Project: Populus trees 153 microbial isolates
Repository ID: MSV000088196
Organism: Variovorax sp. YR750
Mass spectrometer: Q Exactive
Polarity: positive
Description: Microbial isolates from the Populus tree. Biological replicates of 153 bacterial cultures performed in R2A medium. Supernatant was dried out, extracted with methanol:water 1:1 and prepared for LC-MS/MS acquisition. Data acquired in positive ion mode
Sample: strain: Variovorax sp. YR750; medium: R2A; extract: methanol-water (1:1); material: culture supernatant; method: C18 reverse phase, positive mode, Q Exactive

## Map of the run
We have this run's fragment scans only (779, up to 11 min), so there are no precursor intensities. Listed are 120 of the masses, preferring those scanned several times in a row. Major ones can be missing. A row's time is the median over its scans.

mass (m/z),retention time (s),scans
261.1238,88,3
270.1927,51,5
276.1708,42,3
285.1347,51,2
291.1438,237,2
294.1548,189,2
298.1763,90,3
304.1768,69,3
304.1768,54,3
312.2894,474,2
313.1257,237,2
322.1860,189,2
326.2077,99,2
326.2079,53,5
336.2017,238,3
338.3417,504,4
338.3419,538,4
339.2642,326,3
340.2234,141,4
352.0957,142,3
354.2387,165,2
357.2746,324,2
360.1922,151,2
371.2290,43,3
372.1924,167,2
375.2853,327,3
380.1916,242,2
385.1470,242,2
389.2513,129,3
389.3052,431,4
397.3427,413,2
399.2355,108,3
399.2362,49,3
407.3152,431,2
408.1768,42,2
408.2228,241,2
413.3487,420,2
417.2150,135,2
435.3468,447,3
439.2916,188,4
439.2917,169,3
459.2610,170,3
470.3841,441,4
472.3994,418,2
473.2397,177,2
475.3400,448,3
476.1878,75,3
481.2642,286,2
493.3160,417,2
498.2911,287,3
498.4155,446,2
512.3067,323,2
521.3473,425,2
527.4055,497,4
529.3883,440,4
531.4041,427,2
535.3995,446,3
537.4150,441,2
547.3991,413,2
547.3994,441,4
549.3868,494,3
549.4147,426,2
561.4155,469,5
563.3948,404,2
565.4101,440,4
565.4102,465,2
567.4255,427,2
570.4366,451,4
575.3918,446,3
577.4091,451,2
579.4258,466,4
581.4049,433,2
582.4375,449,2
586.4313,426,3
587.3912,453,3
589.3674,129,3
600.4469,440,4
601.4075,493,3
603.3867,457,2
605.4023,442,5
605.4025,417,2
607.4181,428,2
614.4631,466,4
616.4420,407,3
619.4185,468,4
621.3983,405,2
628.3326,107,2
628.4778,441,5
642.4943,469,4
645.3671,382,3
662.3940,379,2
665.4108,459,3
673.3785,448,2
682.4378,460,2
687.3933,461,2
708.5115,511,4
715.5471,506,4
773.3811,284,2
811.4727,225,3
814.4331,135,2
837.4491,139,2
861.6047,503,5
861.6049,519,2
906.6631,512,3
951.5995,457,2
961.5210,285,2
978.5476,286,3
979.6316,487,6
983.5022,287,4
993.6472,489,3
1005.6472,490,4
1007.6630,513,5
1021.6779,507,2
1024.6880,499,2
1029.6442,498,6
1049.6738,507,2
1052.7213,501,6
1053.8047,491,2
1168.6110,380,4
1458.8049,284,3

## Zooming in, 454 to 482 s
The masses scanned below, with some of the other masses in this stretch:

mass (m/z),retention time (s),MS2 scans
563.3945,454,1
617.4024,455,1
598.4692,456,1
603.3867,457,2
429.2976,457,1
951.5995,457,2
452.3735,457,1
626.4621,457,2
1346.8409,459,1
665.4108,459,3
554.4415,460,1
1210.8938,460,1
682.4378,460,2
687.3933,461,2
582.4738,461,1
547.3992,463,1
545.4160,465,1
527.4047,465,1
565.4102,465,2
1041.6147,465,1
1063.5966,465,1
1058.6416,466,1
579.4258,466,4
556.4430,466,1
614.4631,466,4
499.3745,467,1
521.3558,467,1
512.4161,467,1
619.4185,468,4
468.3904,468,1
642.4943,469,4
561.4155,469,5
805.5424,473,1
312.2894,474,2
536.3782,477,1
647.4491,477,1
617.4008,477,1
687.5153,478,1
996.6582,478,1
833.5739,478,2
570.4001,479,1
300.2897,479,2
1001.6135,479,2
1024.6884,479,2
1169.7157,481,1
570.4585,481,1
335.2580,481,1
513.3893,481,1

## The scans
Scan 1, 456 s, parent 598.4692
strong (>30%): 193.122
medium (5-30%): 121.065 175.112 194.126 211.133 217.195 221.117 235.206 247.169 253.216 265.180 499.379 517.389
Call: Small ions: 121.065 C8H9O+. Candidate ion formulas, none certain: C34H64NO7+, score 0.46.

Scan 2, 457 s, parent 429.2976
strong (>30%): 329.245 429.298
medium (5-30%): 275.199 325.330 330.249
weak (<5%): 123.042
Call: Likely formula C25H42O4 ([M+Na]+, ion C25H42NaO4+).

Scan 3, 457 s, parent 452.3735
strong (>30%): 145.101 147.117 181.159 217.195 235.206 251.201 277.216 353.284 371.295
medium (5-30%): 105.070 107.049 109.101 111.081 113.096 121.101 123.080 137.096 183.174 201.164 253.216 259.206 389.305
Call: Best ion formula, uncertain: C27H50NO4+.

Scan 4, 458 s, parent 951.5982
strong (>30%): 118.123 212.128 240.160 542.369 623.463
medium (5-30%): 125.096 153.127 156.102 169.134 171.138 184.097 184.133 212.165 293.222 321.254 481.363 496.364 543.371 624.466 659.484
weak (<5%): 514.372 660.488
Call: Small ions: 171.138 C10H19O2+, 169.134 C9H17N2O+, 153.127 C10H17O+, 125.096 C8H13O+, 118.123 C6H16NO+.

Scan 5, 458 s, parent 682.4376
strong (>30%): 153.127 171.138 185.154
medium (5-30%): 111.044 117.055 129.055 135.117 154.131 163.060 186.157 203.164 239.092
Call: Likely formula C33H60O13 ([M+NH4]+, ion C33H64NO13+).

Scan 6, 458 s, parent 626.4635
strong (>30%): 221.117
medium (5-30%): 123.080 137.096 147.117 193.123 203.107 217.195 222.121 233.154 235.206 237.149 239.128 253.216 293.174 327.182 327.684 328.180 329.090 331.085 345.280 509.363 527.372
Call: Candidate ion formulas, none certain: C35H64NO8+, score 0.55. Assuming C35H64NO8+: assigned product ions: 293.174 C17H25O4+, 253.216 C16H29O2+, 237.149 C14H21O3+, 235.206 C16H27O+, 221.117 C13H17O3+, 203.107 C13H15O2+.

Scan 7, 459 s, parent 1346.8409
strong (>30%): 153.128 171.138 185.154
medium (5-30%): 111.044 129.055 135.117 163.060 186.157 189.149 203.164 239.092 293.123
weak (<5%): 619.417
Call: Appears at about the same time as scan 5, and the two masses fit one molecule, C33H60O13, as [M+NH4]+ there and [2M+NH4]+ here. That would make the ion C66H124NO26+.

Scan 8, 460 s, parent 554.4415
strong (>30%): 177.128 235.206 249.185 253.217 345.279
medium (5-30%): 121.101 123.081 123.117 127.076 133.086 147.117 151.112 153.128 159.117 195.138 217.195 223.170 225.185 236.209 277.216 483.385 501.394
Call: Fragments: 501.394 C32H53O4+, 253.217 C16H29O2+, 249.185 C16H25O2+, 235.206 C16H27O+, 225.185 C14H25O2+, 177.128 C12H17O+. Best ion formula, uncertain: C32H60NO6+.

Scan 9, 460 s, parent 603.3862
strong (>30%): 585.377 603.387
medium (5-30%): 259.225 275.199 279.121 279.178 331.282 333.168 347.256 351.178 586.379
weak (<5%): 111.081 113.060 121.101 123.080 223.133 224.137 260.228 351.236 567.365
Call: Losses from the precursor: H2O to 585.377. The ion is C33H56NaO8+. This scan alone may not settle the call.

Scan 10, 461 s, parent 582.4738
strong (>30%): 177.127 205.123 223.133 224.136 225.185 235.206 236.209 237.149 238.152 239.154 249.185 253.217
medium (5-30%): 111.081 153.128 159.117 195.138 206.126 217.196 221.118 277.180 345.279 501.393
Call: Small ions: 159.117 C12H15+, 153.128 C10H17O+, 111.081 C7H11O+.

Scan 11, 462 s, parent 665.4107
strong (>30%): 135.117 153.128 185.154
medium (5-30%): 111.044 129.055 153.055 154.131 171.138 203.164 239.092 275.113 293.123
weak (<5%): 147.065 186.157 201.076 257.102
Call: Elutes with scan 5, and the two masses fit one molecule, C33H60O13, as [M+NH4]+ there and [M+H]+ here. That would make the ion C33H61O13+.

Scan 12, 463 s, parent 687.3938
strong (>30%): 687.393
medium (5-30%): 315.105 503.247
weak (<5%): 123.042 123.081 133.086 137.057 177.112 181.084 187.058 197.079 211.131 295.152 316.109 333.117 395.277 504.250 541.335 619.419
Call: Comes out with scan 5, and together they fit one molecule, C33H60O13, as [M+NH4]+ there and [M+Na]+ here. The ion is then C33H60NaO13+.
Possible structures for C33H60O13 [M+Na]+ (probability): 14% CCCCCCCCC(CC(=O)O)OC(=O)CC(CCCCCCC)OC1OC(C)C(O)C(O)C1OC1OC(C)C(O)C(O)C1O (in silico); 5% CCCCCCCC(CC(=O)OC)OC(=O)CC(CCCCCCC)OC1OC(C)C(O)C(O)C1OC1OC(C)C(O)C(O)C1O (in silico); 81% not listed

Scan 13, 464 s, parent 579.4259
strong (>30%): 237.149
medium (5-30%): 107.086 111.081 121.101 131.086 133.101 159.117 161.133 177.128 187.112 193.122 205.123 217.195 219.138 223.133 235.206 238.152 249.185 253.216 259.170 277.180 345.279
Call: Fragment formulas: 277.180 C17H25O3+, 237.149 C14H21O3+, 235.206 C16H27O+, 223.133 C13H19O3+, 217.195 C16H25+, 205.123 C13H17O2+. Best ion formula, uncertain: C34H59O7+.

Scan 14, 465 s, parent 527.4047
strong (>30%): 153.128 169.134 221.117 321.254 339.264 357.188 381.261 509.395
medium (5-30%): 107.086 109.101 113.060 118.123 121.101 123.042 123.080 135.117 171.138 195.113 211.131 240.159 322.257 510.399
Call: Losses from the precursor: H2O to 509.395. Fragments: 509.395 C29H53N2O5+, 321.254 C19H33N2O2+. Likely formula C29H54N2O6 ([M+H]+, ion C29H55N2O6+). Likely class: Carboxylic acids and derivatives.

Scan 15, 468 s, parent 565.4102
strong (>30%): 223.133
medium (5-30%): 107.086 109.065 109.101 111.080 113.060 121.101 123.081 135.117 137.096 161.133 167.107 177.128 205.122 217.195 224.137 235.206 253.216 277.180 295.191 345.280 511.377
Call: Fragments: 235.206 C16H27O+, 223.133 C13H19O3+. The ion is C33H57O7+.

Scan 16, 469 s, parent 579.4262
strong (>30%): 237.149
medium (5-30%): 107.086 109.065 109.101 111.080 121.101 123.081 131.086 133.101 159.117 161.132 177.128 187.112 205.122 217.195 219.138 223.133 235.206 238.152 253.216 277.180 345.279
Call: Best ion formula, uncertain: C34H59O7+.

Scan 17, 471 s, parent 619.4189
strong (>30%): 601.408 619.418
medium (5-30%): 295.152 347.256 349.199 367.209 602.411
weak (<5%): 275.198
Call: Fragment formulas: 601.408 C34H58NaO7+, 349.199 C18H30NaO5+, 295.152 C14H24NaO5+. Likely formula C34H60O8 ([M+Na]+, ion C34H60NaO8+).

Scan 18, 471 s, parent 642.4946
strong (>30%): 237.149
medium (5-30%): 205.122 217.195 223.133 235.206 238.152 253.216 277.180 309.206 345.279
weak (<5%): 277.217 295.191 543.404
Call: Fragment formulas: 237.149 C14H21O3+, 235.206 C16H27O+. Likely formula C36H64O8 ([M+NH4]+, ion C36H68NO8+).

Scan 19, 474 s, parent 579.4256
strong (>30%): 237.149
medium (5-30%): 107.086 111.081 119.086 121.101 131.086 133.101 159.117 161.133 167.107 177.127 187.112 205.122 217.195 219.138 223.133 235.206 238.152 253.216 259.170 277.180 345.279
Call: Best ion formula, uncertain: C34H59O7+.

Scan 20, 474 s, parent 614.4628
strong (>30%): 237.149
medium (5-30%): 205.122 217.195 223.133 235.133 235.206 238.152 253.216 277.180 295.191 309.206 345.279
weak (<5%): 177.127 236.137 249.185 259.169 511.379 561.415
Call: Elutes with scan 17, and the two masses fit one molecule, C34H60O8, as [M+Na]+ there and [M+NH4]+ here. So this ion is probably C34H64NO8+.

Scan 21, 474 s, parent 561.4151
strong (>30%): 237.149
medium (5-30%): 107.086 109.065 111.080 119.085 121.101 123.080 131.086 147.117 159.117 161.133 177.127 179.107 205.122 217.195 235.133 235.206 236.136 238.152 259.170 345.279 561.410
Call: Assigned ions: 237.149 C14H21O3+, 235.206 C16H27O+, 235.133 C14H19O3+, 205.122 C13H17O2+. The ion is C34H57O6+.

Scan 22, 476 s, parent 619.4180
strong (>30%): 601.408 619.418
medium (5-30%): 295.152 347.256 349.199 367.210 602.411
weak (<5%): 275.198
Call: Peaks explained: 601.408 C34H58NaO7+, 367.210 C18H32NaO6+, 349.199 C18H30NaO5+, 347.256 C20H36NaO3+, 295.152 C14H24NaO5+, 275.198 C16H28NaO2+. Likely formula C34H60O8 ([M+Na]+, ion C34H60NaO8+).

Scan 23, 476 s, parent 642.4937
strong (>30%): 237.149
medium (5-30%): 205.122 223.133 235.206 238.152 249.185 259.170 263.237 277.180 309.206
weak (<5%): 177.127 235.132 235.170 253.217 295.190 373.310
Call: Fragments: 277.180 C17H25O3+, 237.149 C14H21O3+, 223.133 C13H19O3+, 205.122 C13H17O2+. Likely formula C36H64O8 ([M+NH4]+, ion C36H68NO8+).

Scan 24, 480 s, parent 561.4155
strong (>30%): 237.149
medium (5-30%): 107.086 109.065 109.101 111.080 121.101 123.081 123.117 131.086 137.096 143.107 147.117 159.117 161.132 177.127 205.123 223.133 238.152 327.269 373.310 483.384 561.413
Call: The ion is C34H57O6+.

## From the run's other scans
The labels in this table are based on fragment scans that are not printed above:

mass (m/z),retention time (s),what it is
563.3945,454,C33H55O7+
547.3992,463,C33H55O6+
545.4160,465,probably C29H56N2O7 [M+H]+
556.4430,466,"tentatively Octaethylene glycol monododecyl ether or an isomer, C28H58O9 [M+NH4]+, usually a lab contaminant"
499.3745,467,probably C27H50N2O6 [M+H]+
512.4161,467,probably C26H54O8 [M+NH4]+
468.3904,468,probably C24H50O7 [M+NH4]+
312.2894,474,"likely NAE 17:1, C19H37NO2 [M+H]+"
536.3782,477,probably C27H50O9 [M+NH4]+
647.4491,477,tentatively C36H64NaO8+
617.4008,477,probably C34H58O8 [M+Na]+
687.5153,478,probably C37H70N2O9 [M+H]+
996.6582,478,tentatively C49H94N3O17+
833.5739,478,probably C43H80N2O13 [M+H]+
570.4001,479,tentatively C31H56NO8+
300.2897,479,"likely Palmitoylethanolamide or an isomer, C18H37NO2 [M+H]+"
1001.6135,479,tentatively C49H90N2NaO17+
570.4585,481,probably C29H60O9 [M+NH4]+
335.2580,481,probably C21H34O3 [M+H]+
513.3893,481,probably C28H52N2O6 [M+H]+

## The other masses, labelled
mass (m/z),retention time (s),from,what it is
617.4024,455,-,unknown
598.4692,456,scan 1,unknown
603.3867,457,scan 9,probably C33H56NaO8+
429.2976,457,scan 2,probably C25H42O4 [M+Na]+
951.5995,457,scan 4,unknown
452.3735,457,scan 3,tentatively C27H50NO4+
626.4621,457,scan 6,unknown
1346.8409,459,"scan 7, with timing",probably [2M+NH4]+ of the molecule that gives 682.4378 (C33H60O13)
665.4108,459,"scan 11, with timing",probably [M+H]+ of the molecule that gives 682.4378 (C33H60O13)
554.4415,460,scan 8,tentatively C32H60NO6+
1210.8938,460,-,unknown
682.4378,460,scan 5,probably C33H60O13 [M+NH4]+
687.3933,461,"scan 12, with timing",probably [M+Na]+ of the molecule that gives 682.4378 (C33H60O13)
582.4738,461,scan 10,unknown
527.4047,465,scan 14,probably C29H54N2O6 [M+H]+
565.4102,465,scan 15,C33H57O7+
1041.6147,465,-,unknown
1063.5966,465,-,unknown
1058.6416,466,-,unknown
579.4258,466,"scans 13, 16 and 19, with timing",probably [M+H-H2O]+ of the molecule that gives 614.4631 (C34H60O8)
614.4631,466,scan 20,probably C34H60O8 [M+NH4]+
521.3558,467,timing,probably [M+Na]+ of the molecule that gives 499.3745 (C27H50N2O6)
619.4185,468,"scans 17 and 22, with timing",probably [M+Na]+ of the molecule that gives 614.4631 (C34H60O8)
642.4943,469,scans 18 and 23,probably C36H64O8 [M+NH4]+
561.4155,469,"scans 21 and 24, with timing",probably [M+H-2H2O]+ of the molecule that gives 614.4631 (C34H60O8)
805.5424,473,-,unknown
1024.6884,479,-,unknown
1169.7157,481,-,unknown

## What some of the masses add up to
- At 460 s, 4 masses probably come from one molecule, C33H60O13: 682.4378 [M+NH4]+, 665.4108 [M+H]+, 687.3933 [M+Na]+ and 1346.8409 [2M+NH4]+.
- At 466 s, 4 masses probably come from one molecule, C34H60O8: 614.4631 [M+NH4]+, 619.4185 [M+Na]+, 579.4258 [M+H-H2O]+ and 561.4155 [M+H-2H2O]+.
- At 467 s, 2 masses probably come from one molecule, C27H50N2O6: 499.3745 [M+H]+ and 521.3558 [M+Na]+.